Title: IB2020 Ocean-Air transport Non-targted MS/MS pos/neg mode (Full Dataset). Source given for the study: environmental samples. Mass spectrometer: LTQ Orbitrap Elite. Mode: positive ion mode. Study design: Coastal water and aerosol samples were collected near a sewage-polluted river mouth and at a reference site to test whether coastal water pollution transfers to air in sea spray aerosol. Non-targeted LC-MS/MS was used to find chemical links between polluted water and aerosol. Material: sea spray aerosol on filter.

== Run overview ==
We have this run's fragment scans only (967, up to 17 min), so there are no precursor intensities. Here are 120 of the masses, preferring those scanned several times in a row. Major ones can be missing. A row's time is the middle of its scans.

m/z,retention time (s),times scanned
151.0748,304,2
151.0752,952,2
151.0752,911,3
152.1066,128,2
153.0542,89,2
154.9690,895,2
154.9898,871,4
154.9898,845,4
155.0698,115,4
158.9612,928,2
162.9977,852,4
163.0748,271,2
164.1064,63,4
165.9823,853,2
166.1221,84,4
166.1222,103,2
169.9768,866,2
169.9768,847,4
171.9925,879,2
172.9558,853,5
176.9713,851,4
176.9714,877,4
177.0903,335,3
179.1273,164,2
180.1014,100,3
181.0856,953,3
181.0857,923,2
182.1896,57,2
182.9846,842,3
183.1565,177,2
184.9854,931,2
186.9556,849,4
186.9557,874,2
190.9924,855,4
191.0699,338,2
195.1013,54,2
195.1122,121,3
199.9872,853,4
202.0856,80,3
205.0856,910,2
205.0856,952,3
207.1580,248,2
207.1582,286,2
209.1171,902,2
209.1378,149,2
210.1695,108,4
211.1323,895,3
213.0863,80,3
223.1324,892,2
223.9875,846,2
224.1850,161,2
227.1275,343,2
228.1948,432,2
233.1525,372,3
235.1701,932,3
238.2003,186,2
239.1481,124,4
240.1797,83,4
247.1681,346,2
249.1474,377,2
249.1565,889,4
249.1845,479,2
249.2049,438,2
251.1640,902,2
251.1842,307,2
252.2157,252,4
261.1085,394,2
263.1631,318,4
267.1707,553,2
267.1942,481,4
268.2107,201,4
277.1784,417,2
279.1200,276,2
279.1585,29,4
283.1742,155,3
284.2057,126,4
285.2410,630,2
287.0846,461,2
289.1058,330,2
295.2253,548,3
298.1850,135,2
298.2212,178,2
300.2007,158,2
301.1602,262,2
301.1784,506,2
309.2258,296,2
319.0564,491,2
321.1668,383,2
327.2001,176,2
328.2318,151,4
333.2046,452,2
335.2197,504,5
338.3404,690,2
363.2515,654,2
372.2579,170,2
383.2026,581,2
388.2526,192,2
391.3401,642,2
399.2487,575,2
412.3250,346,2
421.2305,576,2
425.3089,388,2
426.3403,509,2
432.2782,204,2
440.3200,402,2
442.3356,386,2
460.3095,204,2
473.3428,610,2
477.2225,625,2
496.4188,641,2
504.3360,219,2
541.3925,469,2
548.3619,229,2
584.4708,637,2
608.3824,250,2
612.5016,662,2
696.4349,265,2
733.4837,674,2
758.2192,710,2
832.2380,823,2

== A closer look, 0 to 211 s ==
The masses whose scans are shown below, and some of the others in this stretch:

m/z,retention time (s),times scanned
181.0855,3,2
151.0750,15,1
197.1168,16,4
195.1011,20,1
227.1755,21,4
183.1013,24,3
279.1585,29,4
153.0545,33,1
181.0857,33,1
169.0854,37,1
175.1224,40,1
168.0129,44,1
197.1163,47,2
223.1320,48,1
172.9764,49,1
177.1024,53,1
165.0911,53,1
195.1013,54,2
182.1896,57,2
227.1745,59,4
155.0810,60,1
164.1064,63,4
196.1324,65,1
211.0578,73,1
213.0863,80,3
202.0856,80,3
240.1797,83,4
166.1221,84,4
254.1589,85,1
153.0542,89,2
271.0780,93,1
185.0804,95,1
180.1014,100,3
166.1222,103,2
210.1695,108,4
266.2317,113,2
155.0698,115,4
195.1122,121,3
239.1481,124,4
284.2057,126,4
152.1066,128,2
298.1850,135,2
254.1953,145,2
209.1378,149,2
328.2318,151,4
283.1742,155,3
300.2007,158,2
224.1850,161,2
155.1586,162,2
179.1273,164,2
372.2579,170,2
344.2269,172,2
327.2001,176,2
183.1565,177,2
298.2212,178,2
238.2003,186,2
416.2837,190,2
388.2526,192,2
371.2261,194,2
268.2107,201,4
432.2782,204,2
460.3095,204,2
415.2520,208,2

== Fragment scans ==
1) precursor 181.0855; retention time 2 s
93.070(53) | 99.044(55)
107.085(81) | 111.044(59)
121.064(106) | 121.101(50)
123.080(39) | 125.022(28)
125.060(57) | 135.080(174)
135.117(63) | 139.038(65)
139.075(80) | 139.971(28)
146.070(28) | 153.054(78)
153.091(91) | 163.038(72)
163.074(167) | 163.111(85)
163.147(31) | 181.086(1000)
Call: Ion C10H13O3+, likely [M+H]+ of C10H12O3; structure open.
Peak assignments:
181.086 precursor
163.074 C10H11O2+
153.091 C9H13O2+
153.054 C8H9O3+
139.075 C8H11O2+
139.038 C7H7O3+
135.080 C9H11O+
125.060 C7H9O2+
125.022 C6H5O3+
123.080 C8H11O+
121.064 C8H9O+
111.044 C6H7O2+
107.085 C8H11+
99.044 C5H7O2+
93.070 C7H9+

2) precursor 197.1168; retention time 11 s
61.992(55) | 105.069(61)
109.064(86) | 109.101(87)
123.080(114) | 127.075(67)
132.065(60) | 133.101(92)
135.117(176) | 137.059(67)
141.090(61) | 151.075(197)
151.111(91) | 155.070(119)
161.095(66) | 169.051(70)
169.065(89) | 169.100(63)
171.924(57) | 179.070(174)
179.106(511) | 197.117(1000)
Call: Tentatively Loliolide, CC1(C)CC(O)CC2(C)OC(=O)C=C12 or a related isomer (C11H16O3, [M+H]+).
Peak assignments:
197.117 precursor
179.106 C11H15O2+
161.095 C11H13O+
155.070 C8H11O3+
151.111 C10H15O+
151.075 C9H11O2+
141.090 C8H13O2+
137.059 C8H9O2+
135.117 C10H15+
133.101 C10H13+
127.075 C7H11O2+
123.080 C8H11O+
109.101 C8H13+
109.064 C7H9O+
105.069 C8H9+
Possible structures for C11H16O3 [M+H]+ (probability):
Loliolide, CC1(C)CC(O)CC2(C)OC(=O)C=C12: 23%
other: 77%

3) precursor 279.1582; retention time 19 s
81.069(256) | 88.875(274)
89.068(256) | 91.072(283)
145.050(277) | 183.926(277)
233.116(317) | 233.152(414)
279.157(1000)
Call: Tentative composition C16H23O4+.
Peak assignments:
279.157 precursor
233.152 C15H21O2+
233.116 C14H17O3+
145.050 C6H9O4+
81.069 C6H9+

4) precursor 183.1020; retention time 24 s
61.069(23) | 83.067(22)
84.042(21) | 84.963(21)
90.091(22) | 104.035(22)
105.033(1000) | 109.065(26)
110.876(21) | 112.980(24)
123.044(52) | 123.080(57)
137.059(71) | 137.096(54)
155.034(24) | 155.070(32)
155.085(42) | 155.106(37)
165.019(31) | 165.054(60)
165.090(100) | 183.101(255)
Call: Precursor loses H2O to 165.090. By mass alone: 165.090 C10H13O2+, 137.096 C9H13O+, 137.059 C8H9O2+, 123.044 C7H7O2+. Formula: undetermined. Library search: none.

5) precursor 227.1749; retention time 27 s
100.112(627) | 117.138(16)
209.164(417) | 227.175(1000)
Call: [M+H]+ of C12H22N2O2; best candidate, uncertain: 1,8-diazacyclotetradecane-2,7-dione, O=C1CCCCC(=O)NCCCCCCN1.
Peak assignments:
227.175 precursor
209.164 C12H21N2O+
100.112 C6H14N+
Possible structures for C12H22N2O2 [M+H]+ (probability):
1,8-diazacyclotetradecane-2,7-dione, O=C1CCCCC(=O)NCCCCCCN1: 65%
other: 35%

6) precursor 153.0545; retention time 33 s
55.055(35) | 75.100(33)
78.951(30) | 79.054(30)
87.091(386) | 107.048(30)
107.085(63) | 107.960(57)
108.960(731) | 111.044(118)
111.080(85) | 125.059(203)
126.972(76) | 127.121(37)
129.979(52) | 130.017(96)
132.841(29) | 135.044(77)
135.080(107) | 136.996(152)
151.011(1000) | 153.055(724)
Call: The ion is C8H9O3+. This scan alone may not settle the call.

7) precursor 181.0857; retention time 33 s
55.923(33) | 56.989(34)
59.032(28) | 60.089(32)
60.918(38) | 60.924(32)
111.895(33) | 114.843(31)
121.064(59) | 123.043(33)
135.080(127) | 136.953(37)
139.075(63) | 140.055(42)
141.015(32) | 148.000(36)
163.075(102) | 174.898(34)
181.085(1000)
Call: Tentative composition C10H13O3+. This scan alone may not settle the call.

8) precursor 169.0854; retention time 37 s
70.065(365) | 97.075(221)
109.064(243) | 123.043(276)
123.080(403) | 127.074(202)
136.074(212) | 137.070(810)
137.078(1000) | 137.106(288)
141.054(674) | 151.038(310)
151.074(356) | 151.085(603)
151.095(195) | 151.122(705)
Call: Precursor loses H2O to 151.074, C2H4 to 141.054, CH2O2 to 123.080, C2H6O to 123.043. By mass alone: 141.054 C7H9O3+, 123.080 C8H11O+, 123.043 C7H7O2+, 97.075 C5H9N2+. Formula: undetermined. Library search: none.

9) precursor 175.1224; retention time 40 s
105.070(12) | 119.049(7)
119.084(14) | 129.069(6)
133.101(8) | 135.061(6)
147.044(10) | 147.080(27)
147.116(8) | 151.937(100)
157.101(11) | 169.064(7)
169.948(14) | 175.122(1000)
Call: Tentative composition C11H15N2+. This spectrum alone may not be enough to confirm it.

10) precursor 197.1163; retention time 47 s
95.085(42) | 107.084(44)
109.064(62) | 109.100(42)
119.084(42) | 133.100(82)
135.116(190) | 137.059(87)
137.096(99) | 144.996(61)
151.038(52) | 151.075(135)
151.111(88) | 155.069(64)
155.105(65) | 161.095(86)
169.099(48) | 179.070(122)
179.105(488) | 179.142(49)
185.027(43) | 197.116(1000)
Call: [M+H]+ of C11H16O3; probably Loliolide, CC1(C)CC(O)CC2(C)OC(=O)C=C12 or a near isomer.
Peak assignments:
197.116 precursor
179.105 C11H15O2+
161.095 C11H13O+
155.105 C9H15O2+
155.069 C8H11O3+
151.111 C10H15O+
151.075 C9H11O2+
137.096 C9H13O+
137.059 C8H9O2+
135.116 C10H15+
133.100 C10H13+
119.084 C9H11+
109.100 C8H13+
109.064 C7H9O+
107.084 C8H11+
95.085 C7H11+
Possible structures for C11H16O3 [M+H]+ (probability):
Loliolide, CC1(C)CC(O)CC2(C)OC(=O)C=C12: 42%
other: 58%

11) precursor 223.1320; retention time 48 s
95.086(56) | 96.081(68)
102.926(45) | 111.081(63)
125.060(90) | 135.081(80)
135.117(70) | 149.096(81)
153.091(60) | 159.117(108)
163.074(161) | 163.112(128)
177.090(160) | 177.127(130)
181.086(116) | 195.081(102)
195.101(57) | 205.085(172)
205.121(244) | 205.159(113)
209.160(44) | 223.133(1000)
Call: Ion C13H19O3+, likely [M+H]+ of C13H18O3; structure open.
Peak assignments:
223.133 precursor
205.121 C13H17O2+
195.101 C11H15O3+
181.086 C10H13O3+
177.127 C12H17O+
177.090 C11H13O2+
163.074 C10H11O2+
159.117 C12H15+
153.091 C9H13O2+
149.096 C10H13O+
135.117 C10H15+
125.060 C7H9O2+
95.086 C7H11+

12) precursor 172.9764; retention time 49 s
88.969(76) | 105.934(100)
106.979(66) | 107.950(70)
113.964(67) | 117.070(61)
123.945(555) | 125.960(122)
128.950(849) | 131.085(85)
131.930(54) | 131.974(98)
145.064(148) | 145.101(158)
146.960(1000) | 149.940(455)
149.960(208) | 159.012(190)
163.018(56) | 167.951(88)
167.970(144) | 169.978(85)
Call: Likely inorganic or metal-containing ion.

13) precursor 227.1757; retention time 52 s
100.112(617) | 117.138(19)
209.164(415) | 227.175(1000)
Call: Precursor loses H2O to 209.164. By mass alone: 100.112 C6H14N+. Formula: undetermined. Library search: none.

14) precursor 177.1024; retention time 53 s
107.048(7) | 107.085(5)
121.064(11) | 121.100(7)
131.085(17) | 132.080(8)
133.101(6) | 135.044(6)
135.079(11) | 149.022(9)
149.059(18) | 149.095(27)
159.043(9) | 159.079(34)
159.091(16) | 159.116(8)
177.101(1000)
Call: Precursor loses H2O to 159.091, CH3NO to 132.080. By mass alone: 159.091 C10H11N2+, 149.095 C10H13O+, 135.079 C9H11O+, 133.101 C10H13+, 132.080 C9H10N+, 131.085 C10H11+, 121.100 C9H13+, 121.064 C8H9O+, 107.085 C8H11+. Possible markers: 159.091 (tryptophan immonium). Formula: undetermined. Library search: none.

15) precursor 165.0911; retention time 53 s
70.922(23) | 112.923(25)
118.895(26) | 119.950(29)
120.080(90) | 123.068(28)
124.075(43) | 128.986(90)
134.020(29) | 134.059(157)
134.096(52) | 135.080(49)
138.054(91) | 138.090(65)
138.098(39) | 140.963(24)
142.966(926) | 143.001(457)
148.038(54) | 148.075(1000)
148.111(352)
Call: Formula: undetermined. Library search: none.

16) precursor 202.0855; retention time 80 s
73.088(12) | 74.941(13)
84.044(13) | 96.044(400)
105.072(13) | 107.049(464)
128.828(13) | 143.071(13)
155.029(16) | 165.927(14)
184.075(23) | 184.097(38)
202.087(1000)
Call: Tentative composition C12H12NO2+.
Peak assignments:
202.087 precursor
184.075 C12H10NO+
107.049 C7H7O+
96.044 C5H6NO+

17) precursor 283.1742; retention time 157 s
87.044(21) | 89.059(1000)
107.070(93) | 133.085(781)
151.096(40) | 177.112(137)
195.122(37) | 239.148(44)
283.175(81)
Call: [M+H]+, C12H26O7, OCCOCCOCCOCCOCCOCCO, Hexaethylene glycol [level 2].
Peak assignments:
283.175 precursor
239.148 C10H23O6+
195.122 C8H19O5+ (*OCCOCCOCCOCCO)
177.112 C8H17O4+ (*CCOCCOCCOCCO)
151.096 C6H15O4+ (*OCCOCCOCCO)
133.085 C6H13O3+ (*CCOCCOCCO)
89.059 C4H9O2+ (*CCOCCO)
87.044 C4H7O2+

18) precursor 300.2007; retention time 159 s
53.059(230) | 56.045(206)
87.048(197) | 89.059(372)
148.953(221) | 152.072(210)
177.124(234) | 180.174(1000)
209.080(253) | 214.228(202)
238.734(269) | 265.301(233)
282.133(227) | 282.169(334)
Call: Elutes with scan 17, and together they fit one molecule, C12H26O7, as [M+H]+ there and [M+NH4]+ here. So this ion is probably C12H30NO7+.

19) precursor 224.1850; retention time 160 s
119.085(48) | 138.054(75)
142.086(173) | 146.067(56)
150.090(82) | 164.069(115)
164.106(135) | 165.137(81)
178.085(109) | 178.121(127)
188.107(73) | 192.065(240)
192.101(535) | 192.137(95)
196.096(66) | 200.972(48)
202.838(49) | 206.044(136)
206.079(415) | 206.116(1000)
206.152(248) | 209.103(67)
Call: Formula: undetermined. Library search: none.

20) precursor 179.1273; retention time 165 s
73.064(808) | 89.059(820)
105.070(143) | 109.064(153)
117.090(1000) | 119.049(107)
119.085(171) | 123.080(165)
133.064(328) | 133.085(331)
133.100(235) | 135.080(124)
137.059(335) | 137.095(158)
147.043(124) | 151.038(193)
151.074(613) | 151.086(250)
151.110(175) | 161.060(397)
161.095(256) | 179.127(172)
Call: [M+H]+ of C8H18O4; best candidate, uncertain: 2-[2-(2-Ethoxyethoxy)ethoxy]ethanol, CCOCCOCCOCCO.

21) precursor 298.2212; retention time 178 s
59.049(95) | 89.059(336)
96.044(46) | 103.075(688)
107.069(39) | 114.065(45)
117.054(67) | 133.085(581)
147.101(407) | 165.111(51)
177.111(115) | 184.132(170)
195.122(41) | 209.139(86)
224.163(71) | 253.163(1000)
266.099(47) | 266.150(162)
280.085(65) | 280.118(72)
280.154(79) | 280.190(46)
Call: Ion C13H32NO6+, likely [M+NH4]+ of C13H28O6; structure open. Class: Organooxygen compounds.
Peak assignments:
253.163 C11H25O6+
195.122 C8H19O5+
184.132 C10H18NO2+
165.111 C7H17O4+
147.101 C7H15O3+
133.085 C6H13O3+
117.054 C5H9O3+
103.075 C5H11O2+
89.059 C4H9O2+
59.049 C3H7O+

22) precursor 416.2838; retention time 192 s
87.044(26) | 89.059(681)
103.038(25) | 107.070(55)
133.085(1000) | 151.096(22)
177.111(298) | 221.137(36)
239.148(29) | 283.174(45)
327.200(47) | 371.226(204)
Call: Ion C18H42NO9+, likely [M+NH4]+ of C18H38O9; structure open.
Peak assignments:
371.226 C16H35O9+
327.200 C14H31O8+
283.174 C12H27O7+
177.111 C8H17O4+
133.085 C6H13O3+
107.070 C4H11O3+
89.059 C4H9O2+
Possible structures for C18H38O9 [M+NH4]+ (probability):
3,6,9,12,15,18,21,24-octaoxahexacosan-1-ol, CCOCCOCCOCCOCCOCCOCCOCCOCCO: 41%
other: 59%

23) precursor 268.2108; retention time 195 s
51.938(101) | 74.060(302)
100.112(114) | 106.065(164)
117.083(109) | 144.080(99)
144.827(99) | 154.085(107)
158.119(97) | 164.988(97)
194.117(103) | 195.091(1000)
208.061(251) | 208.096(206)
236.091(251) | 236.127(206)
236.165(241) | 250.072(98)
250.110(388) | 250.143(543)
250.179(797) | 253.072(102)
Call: Tentative composition C12H30NO5+. This scan alone may not settle the call.

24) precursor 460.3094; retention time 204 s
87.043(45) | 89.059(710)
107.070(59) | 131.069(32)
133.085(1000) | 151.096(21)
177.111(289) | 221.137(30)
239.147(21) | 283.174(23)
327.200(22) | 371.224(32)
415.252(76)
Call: [M+NH4]+ of C20H42O10; best candidate, uncertain: PEG-10EO, CCOCCOCCOCCOCCOCCOCCOCCOCCOCCO. Class: Organooxygen compounds.
Peak assignments:
415.252 C18H39O10+
177.111 C8H17O4+
133.085 C6H13O3+
107.070 C4H11O3+
89.059 C4H9O2+
87.043 C4H7O2+
Possible structures for C20H42O10 [M+NH4]+ (probability):
PEG-10EO, CCOCCOCCOCCOCCOCCOCCOCCOCCOCCO: 54%
other: 46%

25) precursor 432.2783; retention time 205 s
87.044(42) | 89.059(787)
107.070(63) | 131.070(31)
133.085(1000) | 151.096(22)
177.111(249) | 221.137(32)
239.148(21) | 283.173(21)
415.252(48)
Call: [M+NH4]+ of C18H38O10, probably Nonaethylene glycol, OCCOCCOCCOCCOCCOCCOCCOCCOCCO. Class: Organooxygen compounds.
Peak assignments:
415.252 C18H39O10+
177.111 C8H17O4+ (*CCOCCOCCOCCO)
133.085 C6H13O3+ (*CCOCCOCCO)
107.070 C4H11O3+ (*OCCOCCO)
89.059 C4H9O2+ (*CCOCCO)
87.044 C4H7O2+
Possible structures for C18H38O10 [M+NH4]+ (probability):
Nonaethylene glycol, OCCOCCOCCOCCOCCOCCOCCOCCOCCO: 88%
other: 12%

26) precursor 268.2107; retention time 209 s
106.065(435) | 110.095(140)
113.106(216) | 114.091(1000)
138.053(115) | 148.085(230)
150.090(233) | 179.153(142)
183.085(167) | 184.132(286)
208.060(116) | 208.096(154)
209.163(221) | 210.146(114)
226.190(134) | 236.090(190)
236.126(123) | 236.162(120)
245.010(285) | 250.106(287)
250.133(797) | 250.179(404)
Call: Tentative composition C12H30NO5+. This ion alone may not settle the call.

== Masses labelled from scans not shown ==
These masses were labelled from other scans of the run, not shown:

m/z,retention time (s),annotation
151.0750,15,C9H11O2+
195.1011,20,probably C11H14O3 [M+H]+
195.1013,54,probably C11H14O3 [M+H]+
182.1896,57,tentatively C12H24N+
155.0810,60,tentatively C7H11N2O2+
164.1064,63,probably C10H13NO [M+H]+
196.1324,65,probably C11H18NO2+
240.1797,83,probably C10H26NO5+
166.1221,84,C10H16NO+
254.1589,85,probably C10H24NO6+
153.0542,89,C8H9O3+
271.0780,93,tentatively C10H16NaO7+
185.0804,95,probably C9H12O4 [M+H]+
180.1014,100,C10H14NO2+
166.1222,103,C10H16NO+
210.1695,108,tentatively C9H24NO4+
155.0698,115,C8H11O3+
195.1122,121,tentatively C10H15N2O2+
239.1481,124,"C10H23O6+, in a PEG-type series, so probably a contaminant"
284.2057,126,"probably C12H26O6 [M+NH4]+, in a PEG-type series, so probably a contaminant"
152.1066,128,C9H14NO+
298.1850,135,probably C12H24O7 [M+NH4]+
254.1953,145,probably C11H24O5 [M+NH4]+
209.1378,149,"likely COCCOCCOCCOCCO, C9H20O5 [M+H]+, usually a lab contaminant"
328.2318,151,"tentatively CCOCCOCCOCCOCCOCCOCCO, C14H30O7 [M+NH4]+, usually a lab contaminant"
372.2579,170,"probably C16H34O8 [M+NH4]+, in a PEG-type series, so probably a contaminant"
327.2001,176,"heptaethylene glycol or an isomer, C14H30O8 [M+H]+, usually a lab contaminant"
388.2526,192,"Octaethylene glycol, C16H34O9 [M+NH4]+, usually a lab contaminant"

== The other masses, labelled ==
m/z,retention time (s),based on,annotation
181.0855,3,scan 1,probably C10H12O3 [M+H]+
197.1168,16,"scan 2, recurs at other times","tentatively Loliolide or an isomer, C11H16O3 [M+H]+ (perhaps background, or a peak's tail)"
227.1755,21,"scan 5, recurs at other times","tentatively 1,8-diazacyclotetradecane-2,7-dione, C12H22N2O2 [M+H]+, usually a lab contaminant (perhaps background, or a peak's tail)"
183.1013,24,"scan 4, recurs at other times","unassigned (perhaps background, or a peak's tail)"
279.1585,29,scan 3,tentatively C16H23O4+
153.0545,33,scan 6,probably C8H9O3+
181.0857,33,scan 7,tentatively C10H13O3+
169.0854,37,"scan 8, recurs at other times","unassigned (perhaps background, or a peak's tail)"
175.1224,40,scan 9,tentatively C11H15N2+
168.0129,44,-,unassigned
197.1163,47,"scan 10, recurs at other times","likely Loliolide or an isomer, C11H16O3 [M+H]+ (perhaps background, or a peak's tail)"
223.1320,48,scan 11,probably C13H18O3 [M+H]+
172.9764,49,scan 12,probably an inorganic or metal-containing ion
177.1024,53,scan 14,unassigned
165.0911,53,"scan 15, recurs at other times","unassigned (perhaps background, or a peak's tail)"
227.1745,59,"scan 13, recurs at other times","unassigned (perhaps background, or a peak's tail)"
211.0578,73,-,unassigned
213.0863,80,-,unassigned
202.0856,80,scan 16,tentatively C12H12NO2+
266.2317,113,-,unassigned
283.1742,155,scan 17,"putatively Hexaethylene glycol, C12H26O7 [M+H]+, usually a lab contaminant"
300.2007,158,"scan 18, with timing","probably [M+NH4]+ of the molecule that gives 283.1742 (putatively Hexaethylene glycol), usually a lab contaminant"
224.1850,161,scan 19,unassigned
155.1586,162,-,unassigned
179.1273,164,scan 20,"tentatively 2-[2-(2-Ethoxyethoxy)ethoxy]ethanol, C8H18O4 [M+H]+, usually a lab contaminant"
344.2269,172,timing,"probably [M+NH4]+ of the molecule that gives 327.2001 (heptaethylene glycol or an isomer), usually a lab contaminant"
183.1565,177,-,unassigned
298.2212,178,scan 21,probably C13H28O6 [M+NH4]+
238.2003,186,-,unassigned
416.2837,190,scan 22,"probably C18H38O9 [M+NH4]+, in a PEG-type series, so probably a contaminant"
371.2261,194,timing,"probably [M+H]+ of the molecule that gives 388.2526 (Octaethylene glycol), usually a lab contaminant"
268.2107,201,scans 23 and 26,tentatively C12H30NO5+
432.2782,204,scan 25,"likely Nonaethylene glycol, C18H38O10 [M+NH4]+, usually a lab contaminant"
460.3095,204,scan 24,"tentatively PEG-10EO, C20H42O10 [M+NH4]+, usually a lab contaminant"
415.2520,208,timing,"probably [M+H]+ of the molecule that gives 432.2782 (likely Nonaethylene glycol), usually a lab contaminant"

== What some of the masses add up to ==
- At 155 s, 2 masses probably come from one molecule, putatively Hexaethylene glycol (C12H26O7), usually a lab contaminant: 283.1742 [M+H]+ and 300.2007 [M+NH4]+.
- At 176 s, 2 masses probably come from one molecule, heptaethylene glycol or an isomer (C14H30O8), usually a lab contaminant: 327.2001 [M+H]+ and 344.2269 [M+NH4]+.
- At 192 s, 2 masses probably come from one molecule, Octaethylene glycol (C16H34O9), usually a lab contaminant: 388.2526 [M+NH4]+ and 371.2261 [M+H]+.
- At 204 s, 2 masses probably come from one molecule, likely Nonaethylene glycol (C18H38O10), usually a lab contaminant: 432.2782 [M+NH4]+ and 415.2520 [M+H]+.